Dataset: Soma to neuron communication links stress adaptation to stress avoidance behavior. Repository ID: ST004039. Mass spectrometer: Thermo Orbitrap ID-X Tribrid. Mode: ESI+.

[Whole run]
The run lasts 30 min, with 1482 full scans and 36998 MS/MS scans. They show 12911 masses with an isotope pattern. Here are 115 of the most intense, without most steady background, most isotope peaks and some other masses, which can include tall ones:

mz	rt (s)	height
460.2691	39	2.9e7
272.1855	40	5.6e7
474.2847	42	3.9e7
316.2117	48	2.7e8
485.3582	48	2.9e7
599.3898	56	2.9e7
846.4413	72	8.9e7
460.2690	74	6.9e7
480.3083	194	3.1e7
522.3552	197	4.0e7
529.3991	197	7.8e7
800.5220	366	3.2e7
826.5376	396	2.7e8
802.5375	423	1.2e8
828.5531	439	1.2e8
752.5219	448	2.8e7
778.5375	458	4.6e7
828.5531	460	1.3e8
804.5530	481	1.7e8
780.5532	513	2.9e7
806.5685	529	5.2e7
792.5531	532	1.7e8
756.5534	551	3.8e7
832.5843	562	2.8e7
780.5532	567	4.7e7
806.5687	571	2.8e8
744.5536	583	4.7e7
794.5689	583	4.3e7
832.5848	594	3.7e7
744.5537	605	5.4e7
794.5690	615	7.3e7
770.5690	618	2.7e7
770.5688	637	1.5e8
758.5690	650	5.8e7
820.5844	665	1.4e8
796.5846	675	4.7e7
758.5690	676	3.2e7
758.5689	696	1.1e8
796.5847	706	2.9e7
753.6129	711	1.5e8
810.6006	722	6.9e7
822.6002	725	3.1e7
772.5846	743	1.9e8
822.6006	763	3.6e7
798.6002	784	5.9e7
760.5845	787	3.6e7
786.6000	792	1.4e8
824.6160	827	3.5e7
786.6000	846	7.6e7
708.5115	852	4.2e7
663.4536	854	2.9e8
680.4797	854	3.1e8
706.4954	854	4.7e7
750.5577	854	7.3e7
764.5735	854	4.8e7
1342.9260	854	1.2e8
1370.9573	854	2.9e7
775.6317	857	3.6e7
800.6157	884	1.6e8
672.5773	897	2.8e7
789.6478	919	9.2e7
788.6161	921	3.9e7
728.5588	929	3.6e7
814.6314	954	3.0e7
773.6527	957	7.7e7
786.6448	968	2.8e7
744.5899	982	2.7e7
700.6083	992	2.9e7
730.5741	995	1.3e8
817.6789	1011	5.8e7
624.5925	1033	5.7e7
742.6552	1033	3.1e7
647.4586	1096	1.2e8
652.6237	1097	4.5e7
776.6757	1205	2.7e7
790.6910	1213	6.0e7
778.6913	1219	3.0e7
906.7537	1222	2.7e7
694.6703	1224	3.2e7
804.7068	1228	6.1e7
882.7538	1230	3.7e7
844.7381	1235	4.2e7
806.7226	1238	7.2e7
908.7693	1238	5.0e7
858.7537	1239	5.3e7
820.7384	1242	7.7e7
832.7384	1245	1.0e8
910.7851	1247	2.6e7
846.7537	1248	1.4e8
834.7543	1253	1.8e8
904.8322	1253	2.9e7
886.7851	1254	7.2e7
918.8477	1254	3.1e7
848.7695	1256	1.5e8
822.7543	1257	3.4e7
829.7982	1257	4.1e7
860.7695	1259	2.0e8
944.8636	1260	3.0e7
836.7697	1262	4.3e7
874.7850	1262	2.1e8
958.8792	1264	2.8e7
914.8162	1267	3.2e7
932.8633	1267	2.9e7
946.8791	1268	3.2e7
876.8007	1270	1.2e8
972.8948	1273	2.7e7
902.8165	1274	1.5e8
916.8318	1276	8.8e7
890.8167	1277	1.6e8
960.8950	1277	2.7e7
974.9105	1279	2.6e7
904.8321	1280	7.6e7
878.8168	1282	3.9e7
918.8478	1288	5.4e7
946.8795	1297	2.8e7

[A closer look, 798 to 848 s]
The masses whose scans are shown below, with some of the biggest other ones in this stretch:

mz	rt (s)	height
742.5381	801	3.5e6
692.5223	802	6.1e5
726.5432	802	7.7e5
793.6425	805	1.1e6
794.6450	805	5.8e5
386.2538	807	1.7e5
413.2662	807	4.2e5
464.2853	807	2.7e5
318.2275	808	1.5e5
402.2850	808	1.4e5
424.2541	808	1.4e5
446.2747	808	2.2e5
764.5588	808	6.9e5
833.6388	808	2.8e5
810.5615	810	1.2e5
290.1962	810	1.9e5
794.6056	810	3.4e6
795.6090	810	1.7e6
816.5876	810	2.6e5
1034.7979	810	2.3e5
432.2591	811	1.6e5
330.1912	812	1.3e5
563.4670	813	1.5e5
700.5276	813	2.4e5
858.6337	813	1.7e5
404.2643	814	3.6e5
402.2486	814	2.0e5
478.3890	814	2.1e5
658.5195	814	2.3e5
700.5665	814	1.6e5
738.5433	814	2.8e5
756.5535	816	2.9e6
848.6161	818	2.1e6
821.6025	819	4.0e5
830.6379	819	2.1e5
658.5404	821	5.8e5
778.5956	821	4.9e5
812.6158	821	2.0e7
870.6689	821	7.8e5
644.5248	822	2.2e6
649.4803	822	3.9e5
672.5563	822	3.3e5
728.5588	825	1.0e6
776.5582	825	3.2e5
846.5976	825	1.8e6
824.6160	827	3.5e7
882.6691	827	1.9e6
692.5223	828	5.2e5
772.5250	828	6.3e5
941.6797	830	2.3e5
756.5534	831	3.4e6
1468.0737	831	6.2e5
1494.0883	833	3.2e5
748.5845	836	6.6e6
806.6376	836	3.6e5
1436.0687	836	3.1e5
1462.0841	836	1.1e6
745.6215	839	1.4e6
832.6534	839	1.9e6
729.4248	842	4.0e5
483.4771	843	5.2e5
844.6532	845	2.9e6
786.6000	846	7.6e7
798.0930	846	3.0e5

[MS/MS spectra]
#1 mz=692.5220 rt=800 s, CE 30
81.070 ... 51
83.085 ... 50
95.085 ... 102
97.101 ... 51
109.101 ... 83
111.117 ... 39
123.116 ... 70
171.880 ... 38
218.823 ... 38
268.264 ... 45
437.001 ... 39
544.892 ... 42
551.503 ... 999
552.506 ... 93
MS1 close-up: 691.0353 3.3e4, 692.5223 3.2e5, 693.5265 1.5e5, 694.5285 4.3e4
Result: Fragments are those of a phosphatidylethanolamine. Mass fits PE 32:0, C37H74NO8P, as [M+H]+.

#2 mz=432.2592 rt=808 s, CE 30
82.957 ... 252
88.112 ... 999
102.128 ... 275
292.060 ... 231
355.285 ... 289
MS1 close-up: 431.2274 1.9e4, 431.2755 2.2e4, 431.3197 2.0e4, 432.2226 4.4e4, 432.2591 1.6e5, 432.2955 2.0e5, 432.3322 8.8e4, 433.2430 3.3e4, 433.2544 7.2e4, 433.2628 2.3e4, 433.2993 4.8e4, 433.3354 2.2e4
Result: Low-mass fragments fit 102.128 C6H16N+, 88.112 C5H14N+. The spectrum may be mixed.

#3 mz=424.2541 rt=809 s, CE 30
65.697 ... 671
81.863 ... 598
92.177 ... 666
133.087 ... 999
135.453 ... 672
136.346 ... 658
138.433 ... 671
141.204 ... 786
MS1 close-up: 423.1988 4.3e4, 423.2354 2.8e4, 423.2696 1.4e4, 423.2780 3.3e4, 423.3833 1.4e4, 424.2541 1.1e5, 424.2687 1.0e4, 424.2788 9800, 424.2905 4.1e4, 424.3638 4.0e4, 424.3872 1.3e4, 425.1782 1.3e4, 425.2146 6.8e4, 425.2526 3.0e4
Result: Ion formula probably C19H38NO9+. This ion alone may not settle the call. Some main peaks are unassigned, so the spectrum may be mixed. The spectrum may be mixed.

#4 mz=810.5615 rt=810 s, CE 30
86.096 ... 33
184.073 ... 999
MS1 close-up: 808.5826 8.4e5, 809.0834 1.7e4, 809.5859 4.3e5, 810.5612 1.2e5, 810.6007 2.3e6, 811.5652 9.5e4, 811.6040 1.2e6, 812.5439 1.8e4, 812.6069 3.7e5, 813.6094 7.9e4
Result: Ion formula probably C43H82NNaO9P+. This ion alone may not settle the call. (p = 0.78) The spectrum may be mixed.

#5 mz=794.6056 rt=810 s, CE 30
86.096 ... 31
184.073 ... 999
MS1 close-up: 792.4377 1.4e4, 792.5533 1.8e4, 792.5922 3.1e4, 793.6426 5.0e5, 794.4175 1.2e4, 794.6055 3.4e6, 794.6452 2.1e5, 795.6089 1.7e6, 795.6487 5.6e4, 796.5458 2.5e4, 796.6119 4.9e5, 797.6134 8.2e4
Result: Lipid: PC O-38:5 (C46H84NO7P, [M+H]+).

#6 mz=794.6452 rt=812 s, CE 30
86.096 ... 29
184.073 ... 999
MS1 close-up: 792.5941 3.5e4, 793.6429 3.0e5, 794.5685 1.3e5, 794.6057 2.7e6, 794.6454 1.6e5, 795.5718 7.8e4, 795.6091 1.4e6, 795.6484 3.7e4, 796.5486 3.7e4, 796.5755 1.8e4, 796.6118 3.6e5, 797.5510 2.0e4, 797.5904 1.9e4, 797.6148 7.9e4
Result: Likely the lipid PC 35:0 (C43H86NO8P, [M+NH4]+). What was isolated is the M+1 isotope of that ion. (p = 0.86) The spectrum may be mixed.

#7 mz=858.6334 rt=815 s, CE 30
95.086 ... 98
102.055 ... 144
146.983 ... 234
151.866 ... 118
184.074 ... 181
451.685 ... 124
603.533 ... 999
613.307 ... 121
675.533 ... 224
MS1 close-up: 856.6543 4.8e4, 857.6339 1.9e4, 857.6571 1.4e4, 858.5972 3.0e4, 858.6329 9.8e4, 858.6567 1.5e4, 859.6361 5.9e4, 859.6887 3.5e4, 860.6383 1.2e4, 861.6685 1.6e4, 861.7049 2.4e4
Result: Low-mass fragments fit 102.055 C4H8NO2+, 95.086 C7H11+.

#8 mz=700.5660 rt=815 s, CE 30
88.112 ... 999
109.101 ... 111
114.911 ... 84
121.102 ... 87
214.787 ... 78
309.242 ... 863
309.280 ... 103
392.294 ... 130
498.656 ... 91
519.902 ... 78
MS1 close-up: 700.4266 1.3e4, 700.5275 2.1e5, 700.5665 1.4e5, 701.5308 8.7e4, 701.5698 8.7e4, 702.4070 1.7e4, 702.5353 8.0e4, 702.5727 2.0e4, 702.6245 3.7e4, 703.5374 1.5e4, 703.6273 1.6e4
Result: Low-mass fragments fit 109.101 C8H13+, 88.112 C5H14N+. Formula candidates: C47H74NO3+, score 0.65. The spectrum may be mixed.

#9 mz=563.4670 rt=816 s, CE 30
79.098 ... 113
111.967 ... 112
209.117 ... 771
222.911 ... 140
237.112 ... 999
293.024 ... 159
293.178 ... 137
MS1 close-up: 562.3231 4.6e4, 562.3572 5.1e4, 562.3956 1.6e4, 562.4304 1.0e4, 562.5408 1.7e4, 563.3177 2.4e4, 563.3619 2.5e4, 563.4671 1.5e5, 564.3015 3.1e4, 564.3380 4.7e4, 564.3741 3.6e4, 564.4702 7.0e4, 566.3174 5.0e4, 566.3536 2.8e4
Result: Ion formula probably C35H63O5+. (p = 0.52)

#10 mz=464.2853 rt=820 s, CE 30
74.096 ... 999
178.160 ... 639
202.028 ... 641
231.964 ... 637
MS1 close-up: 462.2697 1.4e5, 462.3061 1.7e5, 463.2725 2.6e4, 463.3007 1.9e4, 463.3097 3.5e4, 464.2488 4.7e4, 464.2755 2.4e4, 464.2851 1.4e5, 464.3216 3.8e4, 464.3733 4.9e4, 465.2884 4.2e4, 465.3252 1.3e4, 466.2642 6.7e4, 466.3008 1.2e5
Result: Ion formula probably C22H42NO9+. This ion alone may not settle the call. The spectrum may be mixed.

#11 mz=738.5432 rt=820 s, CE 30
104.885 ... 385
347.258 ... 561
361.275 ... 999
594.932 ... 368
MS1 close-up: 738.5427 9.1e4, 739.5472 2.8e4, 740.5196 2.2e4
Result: Ion formula probably C42H77NO7P+. (p = 0.62)

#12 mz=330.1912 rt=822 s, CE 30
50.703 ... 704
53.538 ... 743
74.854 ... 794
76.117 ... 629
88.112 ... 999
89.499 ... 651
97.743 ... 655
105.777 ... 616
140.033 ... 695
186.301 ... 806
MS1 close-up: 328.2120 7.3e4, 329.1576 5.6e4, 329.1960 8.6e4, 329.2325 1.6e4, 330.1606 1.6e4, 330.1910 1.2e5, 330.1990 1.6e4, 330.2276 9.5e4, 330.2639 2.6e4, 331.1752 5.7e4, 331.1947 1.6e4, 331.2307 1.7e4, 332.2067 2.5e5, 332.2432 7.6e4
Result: Ion formula probably C16H28NO6+. This scan alone may not settle the call. Some main peaks are unassigned, so the spectrum may be mixed. The spectrum may be mixed.

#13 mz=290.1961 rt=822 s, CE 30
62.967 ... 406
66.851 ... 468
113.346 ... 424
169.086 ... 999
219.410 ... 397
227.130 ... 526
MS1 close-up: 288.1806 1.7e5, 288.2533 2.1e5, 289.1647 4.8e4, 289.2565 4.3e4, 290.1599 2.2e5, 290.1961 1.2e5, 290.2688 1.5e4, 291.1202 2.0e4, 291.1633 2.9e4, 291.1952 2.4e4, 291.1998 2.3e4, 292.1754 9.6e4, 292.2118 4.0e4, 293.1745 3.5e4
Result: Ion formula probably C14H28NO5+. This scan alone may not settle the call. Some main peaks are unassigned, so the spectrum may be mixed. The spectrum may be mixed.

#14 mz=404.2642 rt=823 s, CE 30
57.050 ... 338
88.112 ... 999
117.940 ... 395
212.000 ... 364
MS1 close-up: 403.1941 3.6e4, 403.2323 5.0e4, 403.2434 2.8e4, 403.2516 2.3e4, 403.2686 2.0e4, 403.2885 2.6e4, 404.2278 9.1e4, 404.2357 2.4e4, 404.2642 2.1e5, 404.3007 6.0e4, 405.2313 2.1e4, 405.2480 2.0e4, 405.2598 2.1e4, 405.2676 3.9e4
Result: Ion formula probably C20H38NO7+. This scan alone may not settle the call. Some main peaks are unassigned, so the spectrum may be mixed.

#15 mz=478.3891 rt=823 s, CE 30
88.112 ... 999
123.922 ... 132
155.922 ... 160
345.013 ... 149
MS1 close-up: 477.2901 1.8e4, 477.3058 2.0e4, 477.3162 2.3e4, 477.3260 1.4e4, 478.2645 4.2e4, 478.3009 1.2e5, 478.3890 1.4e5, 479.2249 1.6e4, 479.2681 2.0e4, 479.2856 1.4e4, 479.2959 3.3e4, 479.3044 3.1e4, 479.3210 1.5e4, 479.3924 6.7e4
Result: Ion formula probably C29H52NO4+. (p = 0.85) Likely class: Steroids and steroid derivatives. The spectrum may be mixed.

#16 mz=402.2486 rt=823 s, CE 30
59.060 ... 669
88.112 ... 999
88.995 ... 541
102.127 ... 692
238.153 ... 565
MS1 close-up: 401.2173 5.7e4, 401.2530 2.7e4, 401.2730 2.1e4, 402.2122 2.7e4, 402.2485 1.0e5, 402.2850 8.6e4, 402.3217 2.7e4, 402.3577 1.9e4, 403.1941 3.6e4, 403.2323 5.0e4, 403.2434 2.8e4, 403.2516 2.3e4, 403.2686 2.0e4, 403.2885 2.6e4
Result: Ion formula probably C20H36NO7+. This ion alone may not settle the call. Some main peaks are unassigned, so the spectrum may be mixed. The spectrum may be mixed.

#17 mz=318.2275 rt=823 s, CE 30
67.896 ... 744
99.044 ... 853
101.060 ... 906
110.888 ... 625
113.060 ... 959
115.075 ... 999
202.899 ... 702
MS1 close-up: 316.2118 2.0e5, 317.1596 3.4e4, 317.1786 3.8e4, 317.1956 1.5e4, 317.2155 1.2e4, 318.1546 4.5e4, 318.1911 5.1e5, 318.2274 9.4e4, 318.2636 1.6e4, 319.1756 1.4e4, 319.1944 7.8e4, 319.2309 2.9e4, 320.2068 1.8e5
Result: Ion formula probably C16H32NO5+. This scan alone may not settle the call. (p = 0.80) The spectrum may be mixed.

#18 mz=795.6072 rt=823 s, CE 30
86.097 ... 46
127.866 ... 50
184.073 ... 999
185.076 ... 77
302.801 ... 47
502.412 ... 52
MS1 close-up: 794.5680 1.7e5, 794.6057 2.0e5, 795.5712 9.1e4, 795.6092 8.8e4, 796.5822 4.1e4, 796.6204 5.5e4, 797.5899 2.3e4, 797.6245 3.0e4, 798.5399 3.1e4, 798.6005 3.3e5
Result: Likely the lipid PC O-38:5 (C46H84NO7P, [M+H]+). What was isolated is the M+1 isotope of that ion. (p = 0.83) The spectrum may be mixed.

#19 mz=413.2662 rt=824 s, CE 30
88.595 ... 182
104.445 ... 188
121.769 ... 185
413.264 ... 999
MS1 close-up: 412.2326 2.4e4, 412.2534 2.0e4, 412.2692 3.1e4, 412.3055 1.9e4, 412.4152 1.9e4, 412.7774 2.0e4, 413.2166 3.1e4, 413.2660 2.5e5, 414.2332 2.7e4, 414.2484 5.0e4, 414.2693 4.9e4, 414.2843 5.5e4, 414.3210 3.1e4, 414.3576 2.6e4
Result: Ion formula C24H38NaO4+; adduct and structure open. This scan alone may not settle the call.

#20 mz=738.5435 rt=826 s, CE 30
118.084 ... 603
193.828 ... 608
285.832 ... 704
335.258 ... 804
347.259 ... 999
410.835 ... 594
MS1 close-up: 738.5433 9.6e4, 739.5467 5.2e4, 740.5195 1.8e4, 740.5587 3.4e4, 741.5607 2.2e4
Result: Ion formula probably C42H77NO7P+.

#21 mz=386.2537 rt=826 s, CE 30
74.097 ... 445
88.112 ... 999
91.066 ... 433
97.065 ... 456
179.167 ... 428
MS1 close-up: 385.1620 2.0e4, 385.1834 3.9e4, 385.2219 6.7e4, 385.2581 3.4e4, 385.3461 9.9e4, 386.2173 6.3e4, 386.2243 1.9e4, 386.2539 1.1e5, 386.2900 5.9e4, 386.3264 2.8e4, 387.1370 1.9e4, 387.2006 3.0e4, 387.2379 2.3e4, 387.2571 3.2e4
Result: Ion formula probably C20H36NO6+. This scan alone may not settle the call. (p = 0.70) The spectrum may be mixed.

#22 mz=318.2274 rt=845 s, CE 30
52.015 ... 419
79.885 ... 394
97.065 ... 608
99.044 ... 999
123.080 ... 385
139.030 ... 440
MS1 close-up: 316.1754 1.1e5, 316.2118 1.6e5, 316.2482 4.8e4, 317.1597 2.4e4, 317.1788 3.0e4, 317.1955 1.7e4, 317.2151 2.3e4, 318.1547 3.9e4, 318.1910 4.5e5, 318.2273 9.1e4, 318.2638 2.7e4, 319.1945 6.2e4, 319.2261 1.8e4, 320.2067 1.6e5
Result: Ion formula C16H32NO5+; adduct and structure open. (p = 0.91)

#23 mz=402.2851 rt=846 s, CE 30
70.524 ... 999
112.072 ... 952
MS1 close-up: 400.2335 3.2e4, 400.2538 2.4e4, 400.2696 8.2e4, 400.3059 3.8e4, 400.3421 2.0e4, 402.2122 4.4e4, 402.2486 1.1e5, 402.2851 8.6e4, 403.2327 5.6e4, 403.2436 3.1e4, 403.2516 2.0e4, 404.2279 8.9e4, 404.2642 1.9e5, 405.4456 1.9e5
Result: Ion formula probably C21H40NO6+. This scan alone may not settle the call. Some main peaks are unassigned, so the spectrum may be mixed. The spectrum may be mixed.

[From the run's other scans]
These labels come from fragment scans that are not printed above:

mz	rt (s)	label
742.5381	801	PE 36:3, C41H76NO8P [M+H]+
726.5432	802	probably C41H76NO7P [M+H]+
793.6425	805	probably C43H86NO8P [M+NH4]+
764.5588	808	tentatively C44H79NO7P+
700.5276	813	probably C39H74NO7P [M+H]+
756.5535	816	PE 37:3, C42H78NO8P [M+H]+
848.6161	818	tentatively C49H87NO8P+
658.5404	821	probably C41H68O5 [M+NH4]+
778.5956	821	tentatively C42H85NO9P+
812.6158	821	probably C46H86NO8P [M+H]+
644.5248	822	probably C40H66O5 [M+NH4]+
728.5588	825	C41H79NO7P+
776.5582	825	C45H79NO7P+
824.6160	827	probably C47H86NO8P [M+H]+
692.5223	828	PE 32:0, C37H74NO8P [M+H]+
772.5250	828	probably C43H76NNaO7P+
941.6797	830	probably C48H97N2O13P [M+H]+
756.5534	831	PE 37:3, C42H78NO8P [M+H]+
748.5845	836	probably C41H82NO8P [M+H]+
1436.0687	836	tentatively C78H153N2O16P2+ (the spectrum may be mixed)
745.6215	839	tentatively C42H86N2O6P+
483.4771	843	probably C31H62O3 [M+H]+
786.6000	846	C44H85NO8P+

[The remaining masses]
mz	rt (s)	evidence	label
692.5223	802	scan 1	PE 32:0, C37H74NO8P [M+H]+
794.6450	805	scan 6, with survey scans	probably an isotope peak of 793.6425
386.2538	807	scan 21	tentatively C20H36NO6+ (the spectrum may be mixed)
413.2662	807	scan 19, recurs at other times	probably C24H38NaO4+ (perhaps background, or a peak's tail)
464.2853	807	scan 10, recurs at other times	tentatively C22H42NO9+ (the spectrum may be mixed) (perhaps background, or a peak's tail)
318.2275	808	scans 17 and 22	tentatively C16H32NO5+ (the spectrum may be mixed)
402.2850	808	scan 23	tentatively C21H40NO6+ (the spectrum may be mixed)
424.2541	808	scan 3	tentatively C19H38NO9+ (the spectrum may be mixed)
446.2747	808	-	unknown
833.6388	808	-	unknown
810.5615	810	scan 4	tentatively C43H82NNaO9P+ (the spectrum may be mixed)
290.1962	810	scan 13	tentatively C14H28NO5+ (the spectrum may be mixed)
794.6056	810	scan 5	PC O-38:5, C46H84NO7P [M+H]+
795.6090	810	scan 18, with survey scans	probably an isotope peak of 794.6056
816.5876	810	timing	probably [M+Na]+ of the molecule that gives 794.6056 (PC O-38:5)
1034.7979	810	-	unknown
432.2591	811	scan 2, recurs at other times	unknown (perhaps background, or a peak's tail)
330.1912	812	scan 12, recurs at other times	tentatively C16H28NO6+ (the spectrum may be mixed) (perhaps background, or a peak's tail)
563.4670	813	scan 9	tentatively C35H63O5+
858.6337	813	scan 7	unknown
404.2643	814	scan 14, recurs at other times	tentatively C20H38NO7+ (the spectrum may be mixed) (perhaps background, or a peak's tail)
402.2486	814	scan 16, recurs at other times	tentatively C20H36NO7+ (the spectrum may be mixed) (perhaps background, or a peak's tail)
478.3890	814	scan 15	tentatively C29H52NO4+ (the spectrum may be mixed)
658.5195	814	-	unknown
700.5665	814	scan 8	unknown
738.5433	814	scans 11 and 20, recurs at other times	tentatively C42H77NO7P+ (perhaps background, or a peak's tail)
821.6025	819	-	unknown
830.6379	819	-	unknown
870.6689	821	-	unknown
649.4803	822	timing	probably [M+Na]+ of the molecule that gives 644.5248 (C40H66O5)
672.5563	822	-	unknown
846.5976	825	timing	probably [M+Na]+ of the molecule that gives 824.6160 (C47H86NO8P)
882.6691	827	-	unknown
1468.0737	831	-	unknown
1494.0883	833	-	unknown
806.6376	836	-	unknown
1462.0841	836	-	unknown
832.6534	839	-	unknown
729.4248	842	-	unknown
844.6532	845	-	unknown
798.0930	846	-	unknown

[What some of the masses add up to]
- At 810 s, 2 masses probably come from one molecule, PC O-38:5 (C46H84NO7P): 794.6056 [M+H]+ and 816.5876 [M+Na]+.
- At 822 s, 2 masses probably come from one molecule, C40H66O5: 644.5248 [M+NH4]+ and 649.4803 [M+Na]+.
- At 827 s, 2 masses probably come from one molecule, C47H86NO8P: 824.6160 [M+H]+ and 846.5976 [M+Na]+.